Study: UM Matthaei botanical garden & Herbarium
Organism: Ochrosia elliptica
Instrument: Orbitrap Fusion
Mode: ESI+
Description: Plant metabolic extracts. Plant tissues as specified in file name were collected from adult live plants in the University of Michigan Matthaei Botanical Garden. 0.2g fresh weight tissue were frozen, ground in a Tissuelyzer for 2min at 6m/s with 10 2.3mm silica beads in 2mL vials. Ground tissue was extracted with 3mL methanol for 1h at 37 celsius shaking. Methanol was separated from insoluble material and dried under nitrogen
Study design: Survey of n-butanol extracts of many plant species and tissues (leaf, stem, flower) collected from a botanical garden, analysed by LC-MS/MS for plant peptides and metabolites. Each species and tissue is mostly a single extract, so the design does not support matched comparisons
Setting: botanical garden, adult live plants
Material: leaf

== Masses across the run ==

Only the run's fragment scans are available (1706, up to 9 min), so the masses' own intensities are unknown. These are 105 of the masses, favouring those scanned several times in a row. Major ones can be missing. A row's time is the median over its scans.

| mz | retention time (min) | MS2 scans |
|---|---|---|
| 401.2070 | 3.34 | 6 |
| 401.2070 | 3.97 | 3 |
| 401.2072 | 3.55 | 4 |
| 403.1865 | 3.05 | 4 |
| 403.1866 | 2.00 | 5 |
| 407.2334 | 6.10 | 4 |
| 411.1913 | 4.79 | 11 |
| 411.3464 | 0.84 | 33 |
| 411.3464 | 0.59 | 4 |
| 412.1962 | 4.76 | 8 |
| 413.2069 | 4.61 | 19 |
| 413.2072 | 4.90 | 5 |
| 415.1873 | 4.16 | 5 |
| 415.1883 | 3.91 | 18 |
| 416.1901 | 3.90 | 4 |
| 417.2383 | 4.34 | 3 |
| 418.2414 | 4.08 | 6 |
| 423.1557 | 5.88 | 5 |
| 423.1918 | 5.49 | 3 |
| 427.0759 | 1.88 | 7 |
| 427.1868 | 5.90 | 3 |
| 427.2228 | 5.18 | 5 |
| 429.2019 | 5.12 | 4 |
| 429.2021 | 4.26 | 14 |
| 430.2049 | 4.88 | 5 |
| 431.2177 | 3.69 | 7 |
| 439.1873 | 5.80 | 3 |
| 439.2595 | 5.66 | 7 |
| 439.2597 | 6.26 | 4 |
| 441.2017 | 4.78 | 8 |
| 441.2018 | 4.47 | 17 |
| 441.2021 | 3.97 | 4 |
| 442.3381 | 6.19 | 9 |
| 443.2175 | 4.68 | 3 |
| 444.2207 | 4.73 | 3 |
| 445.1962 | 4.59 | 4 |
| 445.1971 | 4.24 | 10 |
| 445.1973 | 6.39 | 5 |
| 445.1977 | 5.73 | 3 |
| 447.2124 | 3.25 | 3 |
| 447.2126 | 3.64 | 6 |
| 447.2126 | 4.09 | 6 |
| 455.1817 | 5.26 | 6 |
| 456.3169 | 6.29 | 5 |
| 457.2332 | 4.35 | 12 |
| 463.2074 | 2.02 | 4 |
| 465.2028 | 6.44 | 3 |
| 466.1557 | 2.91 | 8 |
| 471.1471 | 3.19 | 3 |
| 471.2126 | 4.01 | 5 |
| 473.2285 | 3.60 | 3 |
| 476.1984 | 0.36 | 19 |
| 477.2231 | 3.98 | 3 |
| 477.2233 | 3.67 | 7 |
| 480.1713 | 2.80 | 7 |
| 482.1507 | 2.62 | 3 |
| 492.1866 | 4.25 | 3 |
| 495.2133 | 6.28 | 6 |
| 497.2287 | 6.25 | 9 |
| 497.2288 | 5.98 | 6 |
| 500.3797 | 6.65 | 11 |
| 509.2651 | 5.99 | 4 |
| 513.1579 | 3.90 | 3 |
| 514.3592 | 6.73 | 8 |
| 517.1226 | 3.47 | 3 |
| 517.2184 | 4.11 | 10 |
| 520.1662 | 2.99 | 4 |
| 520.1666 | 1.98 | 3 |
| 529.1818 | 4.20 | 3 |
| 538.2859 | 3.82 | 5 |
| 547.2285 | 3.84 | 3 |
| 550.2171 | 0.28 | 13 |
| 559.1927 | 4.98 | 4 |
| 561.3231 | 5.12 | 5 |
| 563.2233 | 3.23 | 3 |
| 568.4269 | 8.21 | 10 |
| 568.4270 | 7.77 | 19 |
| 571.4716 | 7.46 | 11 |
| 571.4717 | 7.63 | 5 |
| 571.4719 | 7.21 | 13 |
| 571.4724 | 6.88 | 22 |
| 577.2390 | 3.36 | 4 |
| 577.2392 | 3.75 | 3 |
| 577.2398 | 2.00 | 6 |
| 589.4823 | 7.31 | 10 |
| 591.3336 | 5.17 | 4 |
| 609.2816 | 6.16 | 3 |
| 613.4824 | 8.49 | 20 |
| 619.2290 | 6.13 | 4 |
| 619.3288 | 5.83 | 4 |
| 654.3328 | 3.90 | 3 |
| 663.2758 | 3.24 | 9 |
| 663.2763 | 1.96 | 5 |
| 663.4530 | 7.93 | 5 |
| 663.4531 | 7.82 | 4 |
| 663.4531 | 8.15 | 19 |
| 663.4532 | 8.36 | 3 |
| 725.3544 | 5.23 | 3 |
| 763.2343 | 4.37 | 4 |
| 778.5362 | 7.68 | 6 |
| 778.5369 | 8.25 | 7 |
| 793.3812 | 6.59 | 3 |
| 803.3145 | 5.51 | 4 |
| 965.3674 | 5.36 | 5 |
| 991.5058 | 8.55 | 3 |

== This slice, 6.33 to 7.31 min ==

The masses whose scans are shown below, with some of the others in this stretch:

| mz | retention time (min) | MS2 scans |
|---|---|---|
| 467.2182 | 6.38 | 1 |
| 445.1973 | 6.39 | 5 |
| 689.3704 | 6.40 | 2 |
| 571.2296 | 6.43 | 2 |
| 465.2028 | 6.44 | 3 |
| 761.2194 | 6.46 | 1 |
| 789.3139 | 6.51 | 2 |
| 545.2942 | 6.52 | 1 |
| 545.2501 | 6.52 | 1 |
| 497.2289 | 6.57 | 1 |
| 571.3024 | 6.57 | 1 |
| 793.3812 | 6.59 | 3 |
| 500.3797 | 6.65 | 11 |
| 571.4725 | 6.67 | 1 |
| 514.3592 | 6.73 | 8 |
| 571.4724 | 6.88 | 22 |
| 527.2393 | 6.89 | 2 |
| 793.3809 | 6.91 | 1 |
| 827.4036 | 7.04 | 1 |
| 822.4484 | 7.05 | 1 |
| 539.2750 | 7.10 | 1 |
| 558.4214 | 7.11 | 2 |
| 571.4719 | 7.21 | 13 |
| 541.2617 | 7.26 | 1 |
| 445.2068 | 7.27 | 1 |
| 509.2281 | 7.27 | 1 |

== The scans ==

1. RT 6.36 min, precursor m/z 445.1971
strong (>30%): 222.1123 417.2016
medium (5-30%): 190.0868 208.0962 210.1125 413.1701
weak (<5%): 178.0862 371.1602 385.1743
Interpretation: C23H29N2O7+; most likely C23H28N2O7 as [M+H]+. No structure assigned. Class: Carboxylic acids and derivatives.
Annotated peaks: 190.0868 C11H12NO2+; 208.0962 C11H14NO3+; 210.1125 C11H16NO3+; 222.1123 C12H16NO3+; 413.1701 C22H25N2O6+ loss of CH4O; 417.2016 C22H29N2O6+ loss of CO
Possible structures for C23H28N2O7 [M+H]+ (probability): COC(=O)C1=COC(C)C2CN3CCC(=O)c4cc(OC)c(OC)cc4NC(=O)C3CC12: 0.49; COC(=O)C1=COC(C)C2CN3CCC4(OC3CC12)C(=O)Nc1cc(OC)c(OC)cc14: 0.06; none of these: 0.45

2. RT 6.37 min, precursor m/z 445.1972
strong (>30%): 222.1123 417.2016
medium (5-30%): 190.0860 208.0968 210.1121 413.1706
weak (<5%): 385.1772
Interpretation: C23H29N2O7+; most likely C23H28N2O7 as [M+H]+. No structure assigned. Class: Carboxylic acids and derivatives.
Annotated peaks: 190.0860 C11H12NO2+; 208.0968 C11H14NO3+; 210.1121 C11H16NO3+; 222.1123 C12H16NO3+; 413.1706 C22H25N2O6+ loss of CH4O; 417.2016 C22H29N2O6+ loss of CO
Possible structures for C23H28N2O7 [M+H]+ (probability): COC(=O)C1=COC(C)C2CN3CCC(=O)c4cc(OC)c(OC)cc4NC(=O)C3CC12: 0.49; COC(=O)C1=COC(C)C2CN3CCC4(OC3CC12)C(=O)Nc1cc(OC)c(OC)cc14: 0.06; none of these: 0.45

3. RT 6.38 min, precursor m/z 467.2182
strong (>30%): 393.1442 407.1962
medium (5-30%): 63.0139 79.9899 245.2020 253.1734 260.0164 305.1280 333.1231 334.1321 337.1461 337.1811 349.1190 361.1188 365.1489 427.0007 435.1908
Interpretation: Mass differences fit CH4O to 435.1908, C2H4O2 to 407.1962.

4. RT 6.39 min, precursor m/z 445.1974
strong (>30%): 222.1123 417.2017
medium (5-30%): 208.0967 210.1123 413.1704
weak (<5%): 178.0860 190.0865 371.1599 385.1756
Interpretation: C23H29N2O7+; most likely C23H28N2O7 as [M+H]+. No structure assigned. Class: Carboxylic acids and derivatives.
Annotated peaks: 190.0865 C11H12NO2+; 208.0967 C11H14NO3+; 210.1123 C11H16NO3+; 222.1123 C12H16NO3+; 413.1704 C22H25N2O6+ loss of CH4O; 417.2017 C22H29N2O6+ loss of CO
Possible structures for C23H28N2O7 [M+H]+ (probability): COC(=O)C1=COC(C)C2CN3CCC(=O)c4cc(OC)c(OC)cc4NC(=O)C3CC12: 0.49; COC(=O)C1=COC(C)C2CN3CCC4(OC3CC12)C(=O)Nc1cc(OC)c(OC)cc14: 0.06; none of these: 0.45

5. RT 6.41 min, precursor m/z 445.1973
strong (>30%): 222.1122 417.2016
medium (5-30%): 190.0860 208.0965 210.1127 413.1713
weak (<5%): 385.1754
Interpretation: C23H29N2O7+; most likely C23H28N2O7 as [M+H]+. No structure assigned. Class: Carboxylic acids and derivatives.
Annotated peaks: 190.0860 C11H12NO2+; 208.0965 C11H14NO3+; 210.1127 C11H16NO3+; 222.1122 C12H16NO3+; 385.1754 C21H25N2O5+ loss of C2H4O2; 413.1713 C22H25N2O6+ loss of CH4O; 417.2016 C22H29N2O6+ loss of CO
Possible structures for C23H28N2O7 [M+H]+ (probability): COC(=O)C1=COC(C)C2CN3CCC(=O)c4cc(OC)c(OC)cc4NC(=O)C3CC12: 0.49; COC(=O)C1=COC(C)C2CN3CCC4(OC3CC12)C(=O)Nc1cc(OC)c(OC)cc14: 0.06; none of these: 0.45

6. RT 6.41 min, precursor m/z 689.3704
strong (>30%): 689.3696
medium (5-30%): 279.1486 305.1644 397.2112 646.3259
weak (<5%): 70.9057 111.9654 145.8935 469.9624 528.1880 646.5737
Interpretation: Ion formula probably C42H49N4O5+.
Annotated peaks: 279.1486 C18H19N2O+; 305.1644 C20H21N2O+; 397.2112 C23H29N2O4+; 646.3259 C40H44N3O5+ loss of C2H5N; 689.3696 C42H49N4O5+ (precursor)
Possible structures for C42H48N4O5 [M+H]+ (probability): CC=C1CN(C)C2Cc3c([nH]c4ccccc34)C(c3ccc4[nH]c5c(c4c3)CCN3CC4CC5(C(=O)OC)C3C(CC)C4=O)CC1C2C(=O)OC: 0.20; CC=C1CN(C)C2Cc3c([nH]c4ccccc34)C(c3ccc4c5c([nH]c4c3)C3(C(=O)OC)CC4CC(CC)C3N(CC5)C4=O)CC1C2C(=O)OC: 0.03; none of these: 0.77

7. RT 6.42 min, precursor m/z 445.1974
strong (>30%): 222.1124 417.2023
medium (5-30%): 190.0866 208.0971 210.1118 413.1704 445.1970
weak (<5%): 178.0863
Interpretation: C23H29N2O7+; most likely C23H28N2O7 as [M+H]+. No structure assigned. Class: Carboxylic acids and derivatives.
Annotated peaks: 190.0866 C11H12NO2+; 208.0971 C11H14NO3+; 210.1118 C11H16NO3+; 222.1124 C12H16NO3+; 413.1704 C22H25N2O6+ loss of CH4O; 417.2023 C22H29N2O6+ loss of CO; 445.1970 C23H29N2O7+ (precursor)
Possible structures for C23H28N2O7 [M+H]+ (probability): COC(=O)C1=COC(C)C2CN3CCC(=O)c4cc(OC)c(OC)cc4NC(=O)C3CC12: 0.49; COC(=O)C1=COC(C)C2CN3CCC4(OC3CC12)C(=O)Nc1cc(OC)c(OC)cc14: 0.06; none of these: 0.45

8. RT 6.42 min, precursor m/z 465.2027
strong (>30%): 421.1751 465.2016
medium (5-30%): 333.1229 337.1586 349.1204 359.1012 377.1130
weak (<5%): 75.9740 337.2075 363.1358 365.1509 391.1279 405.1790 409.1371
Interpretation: Ion formula probably C26H29N2O6+. A better scan would help confirm this.
Annotated peaks: 333.1229 C20H17N2O3+; 337.1586 C25H21O+; 349.1204 C20H17N2O4+; 363.1358 C21H19N2O4+; 365.1509 C21H21N2O4+; 377.1130 C21H17N2O5+ loss of C5H12O; 391.1279 C22H19N2O5+ loss of C4H10O; 421.1751 C24H25N2O5+ loss of C2H4O; 465.2016 C26H29N2O6+ (precursor)

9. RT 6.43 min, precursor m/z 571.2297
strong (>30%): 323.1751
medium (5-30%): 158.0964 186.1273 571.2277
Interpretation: Small ions: 158.0964 C11H12N+. Candidate ion formulas, none certain: C29H35N2O10+, score 0.09.

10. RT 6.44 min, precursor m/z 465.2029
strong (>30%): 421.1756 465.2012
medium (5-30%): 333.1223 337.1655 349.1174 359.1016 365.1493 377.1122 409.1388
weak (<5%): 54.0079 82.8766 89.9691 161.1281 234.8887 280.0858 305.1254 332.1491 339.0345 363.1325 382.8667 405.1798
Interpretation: Ion formula probably C26H29N2O6+. A better scan would help confirm this.
Annotated peaks: 161.1281 C7H17N2O2+; 332.1491 C18H22NO5+; 333.1223 C20H17N2O3+; 337.1655 C18H25O6+; 349.1174 C20H17N2O4+; 363.1325 C21H19N2O4+; 365.1493 C21H21N2O4+; 377.1122 C21H17N2O5+ loss of C5H12O; 405.1798 C24H25N2O4+ loss of C2H4O2; 409.1388 C22H21N2O6+ loss of C4H8; 421.1756 C24H25N2O5+ loss of C2H4O; 465.2012 C26H29N2O6+ (precursor)

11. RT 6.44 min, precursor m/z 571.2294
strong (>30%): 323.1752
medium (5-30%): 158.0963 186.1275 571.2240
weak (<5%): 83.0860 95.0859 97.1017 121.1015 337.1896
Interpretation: Small ions: 158.0963 C11H12N+. Candidate ion formulas, none certain: C29H35N2O10+, score 0.12.

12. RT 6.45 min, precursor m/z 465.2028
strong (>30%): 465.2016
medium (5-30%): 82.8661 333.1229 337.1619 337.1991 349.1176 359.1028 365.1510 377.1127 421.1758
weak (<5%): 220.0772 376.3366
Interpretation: Ion formula probably C26H29N2O6+. A better scan would help confirm this.
Annotated peaks: 333.1229 C20H17N2O3+; 349.1176 C20H17N2O4+; 365.1510 C21H21N2O4+; 377.1127 C21H17N2O5+ loss of C5H12O; 421.1758 C24H25N2O5+ loss of C2H4O; 465.2016 C26H29N2O6+ (precursor)

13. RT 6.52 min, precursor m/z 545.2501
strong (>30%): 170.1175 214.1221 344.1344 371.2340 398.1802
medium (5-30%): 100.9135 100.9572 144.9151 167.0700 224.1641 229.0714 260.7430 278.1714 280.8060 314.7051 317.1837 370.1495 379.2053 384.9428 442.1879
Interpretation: Candidate ion formulas, none certain: C28H37N2O9+, score 0.09.

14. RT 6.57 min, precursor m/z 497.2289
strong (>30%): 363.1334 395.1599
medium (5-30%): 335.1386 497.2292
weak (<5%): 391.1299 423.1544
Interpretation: Candidate ion formulas, none certain: C27H33N2O7+, score 0.55. Top candidate: [M+H]+ of C27H32N2O7. If C27H33N2O7+: assigned product ions: 423.1544 C23H23N2O6+, 395.1599 C22H23N2O5+, 363.1334 C21H19N2O4+, 335.1386 C20H19N2O3+.

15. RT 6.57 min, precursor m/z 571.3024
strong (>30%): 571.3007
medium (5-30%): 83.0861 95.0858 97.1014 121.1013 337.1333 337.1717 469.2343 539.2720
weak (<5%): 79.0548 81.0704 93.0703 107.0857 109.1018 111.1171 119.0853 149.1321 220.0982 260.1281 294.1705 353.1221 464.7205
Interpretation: Small ions: 149.1321 C11H17+, 121.1013 C9H13+, 119.0853 C9H11+, 111.1171 C8H15+, 109.1018 C8H13+, 107.0857 C8H11+, 97.1014 C7H13+, 95.0858 C7H11+, 93.0703 C7H9+, 83.0861 C6H11+, 81.0704 C6H9+, 79.0548 C6H7+.

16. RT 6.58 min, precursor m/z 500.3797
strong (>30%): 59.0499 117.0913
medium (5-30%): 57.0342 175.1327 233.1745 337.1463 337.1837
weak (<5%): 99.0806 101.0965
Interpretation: [M+NH4]+ of C24H50O9, probably PPG (8), CC(O)COC(C)COC(C)COC(C)COC(C)COC(C)COC(C)COC(C)CO. Class: Organooxygen compounds.
Annotated peaks: 57.0342 C3H5O+; 59.0499 C3H7O+; 117.0913 C6H13O2+; 175.1327 C9H19O3+; 233.1745 C12H25O4+
Possible structures for C24H50O9 [M+NH4]+ (probability): PPG (8), CC(O)COC(C)COC(C)COC(C)COC(C)COC(C)COC(C)COC(C)CO: 0.72; CC(O)COC(C)COC(C)COC(C)COCC(C)OCC(C)OCC(C)OCC(C)O: 0.06; none of these: 0.22

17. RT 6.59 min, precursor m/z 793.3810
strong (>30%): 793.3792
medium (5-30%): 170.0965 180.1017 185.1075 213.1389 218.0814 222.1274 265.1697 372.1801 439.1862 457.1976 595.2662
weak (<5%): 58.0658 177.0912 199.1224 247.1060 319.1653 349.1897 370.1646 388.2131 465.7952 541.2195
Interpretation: Small ions: 170.0965 C12H12N+, 58.0658 C3H8N+.

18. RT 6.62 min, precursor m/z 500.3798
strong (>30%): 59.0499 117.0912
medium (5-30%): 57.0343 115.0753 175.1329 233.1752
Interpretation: [M+NH4]+ of C24H50O9, probably PPG (8), CC(O)COC(C)COC(C)COC(C)COC(C)COC(C)COC(C)COC(C)CO. Class: Organooxygen compounds.
Annotated peaks: 57.0343 C3H5O+; 59.0499 C3H7O+; 115.0753 C6H11O2+; 117.0912 C6H13O2+; 175.1329 C9H19O3+; 233.1752 C12H25O4+
Possible structures for C24H50O9 [M+NH4]+ (probability): PPG (8), CC(O)COC(C)COC(C)COC(C)COC(C)COC(C)COC(C)COC(C)CO: 0.72; CC(O)COC(C)COC(C)COC(C)COCC(C)OCC(C)OCC(C)OCC(C)O: 0.06; none of these: 0.22

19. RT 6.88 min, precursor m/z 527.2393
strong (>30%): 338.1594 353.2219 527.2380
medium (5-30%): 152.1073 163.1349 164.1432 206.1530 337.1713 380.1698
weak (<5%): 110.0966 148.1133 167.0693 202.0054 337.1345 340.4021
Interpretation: Composition C24H41NaO9P+; not identified further. This ion alone may not settle the call.

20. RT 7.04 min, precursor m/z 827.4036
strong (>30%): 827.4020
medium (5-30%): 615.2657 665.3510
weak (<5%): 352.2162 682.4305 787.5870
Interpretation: Ion formula probably C39H64NaO17+. This ion alone may not settle the call.
Annotated peaks: 665.3510 C33H54NaO12+; 827.4020 C39H64NaO17+ (precursor)

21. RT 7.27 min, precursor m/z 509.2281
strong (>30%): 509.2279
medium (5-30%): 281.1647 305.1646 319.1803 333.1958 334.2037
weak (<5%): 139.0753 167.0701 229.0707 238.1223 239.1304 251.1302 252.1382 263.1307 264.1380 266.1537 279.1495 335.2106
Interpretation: Mass differences fit C6H8O6 to 333.1958. Candidate ion formulas, none certain: C28H33N2O7+, score 0.40.

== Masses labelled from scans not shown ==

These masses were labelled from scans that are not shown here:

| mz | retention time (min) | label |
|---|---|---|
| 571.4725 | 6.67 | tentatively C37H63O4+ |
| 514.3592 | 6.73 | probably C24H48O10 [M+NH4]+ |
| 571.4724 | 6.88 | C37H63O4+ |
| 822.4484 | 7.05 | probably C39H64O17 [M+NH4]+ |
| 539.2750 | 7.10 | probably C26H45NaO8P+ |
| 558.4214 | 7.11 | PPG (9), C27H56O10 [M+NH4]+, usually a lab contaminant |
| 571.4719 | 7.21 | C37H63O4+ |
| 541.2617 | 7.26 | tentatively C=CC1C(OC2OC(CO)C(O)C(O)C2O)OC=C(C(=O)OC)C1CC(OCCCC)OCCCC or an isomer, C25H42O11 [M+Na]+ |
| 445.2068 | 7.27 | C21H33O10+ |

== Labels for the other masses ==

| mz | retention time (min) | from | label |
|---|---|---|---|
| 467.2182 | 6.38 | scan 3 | unassigned |
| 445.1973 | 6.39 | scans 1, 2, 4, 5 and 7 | probably C23H28N2O7 [M+H]+ |
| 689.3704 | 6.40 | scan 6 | tentatively C42H49N4O5+ |
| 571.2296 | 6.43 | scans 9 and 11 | unassigned |
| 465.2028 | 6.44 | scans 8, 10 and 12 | tentatively C26H29N2O6+ |
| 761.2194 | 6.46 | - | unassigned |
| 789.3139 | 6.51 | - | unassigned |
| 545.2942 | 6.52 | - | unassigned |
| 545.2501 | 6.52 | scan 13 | unassigned |
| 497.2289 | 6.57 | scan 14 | unassigned |
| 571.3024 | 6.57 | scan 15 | unassigned |
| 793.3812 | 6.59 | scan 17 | unassigned |
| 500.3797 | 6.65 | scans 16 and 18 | likely PPG (8), C24H50O9 [M+NH4]+, usually a lab contaminant |
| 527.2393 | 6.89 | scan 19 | probably C24H41NaO9P+ |
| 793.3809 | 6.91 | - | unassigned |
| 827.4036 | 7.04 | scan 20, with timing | probably [M+Na]+ of the molecule that gives 822.4484 (C39H64O17) |
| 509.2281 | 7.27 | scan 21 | unassigned |

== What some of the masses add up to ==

- At 7.05 min, 2 masses probably come from one molecule, C39H64O17: 822.4484 [M+NH4]+ and 827.4036 [M+Na]+.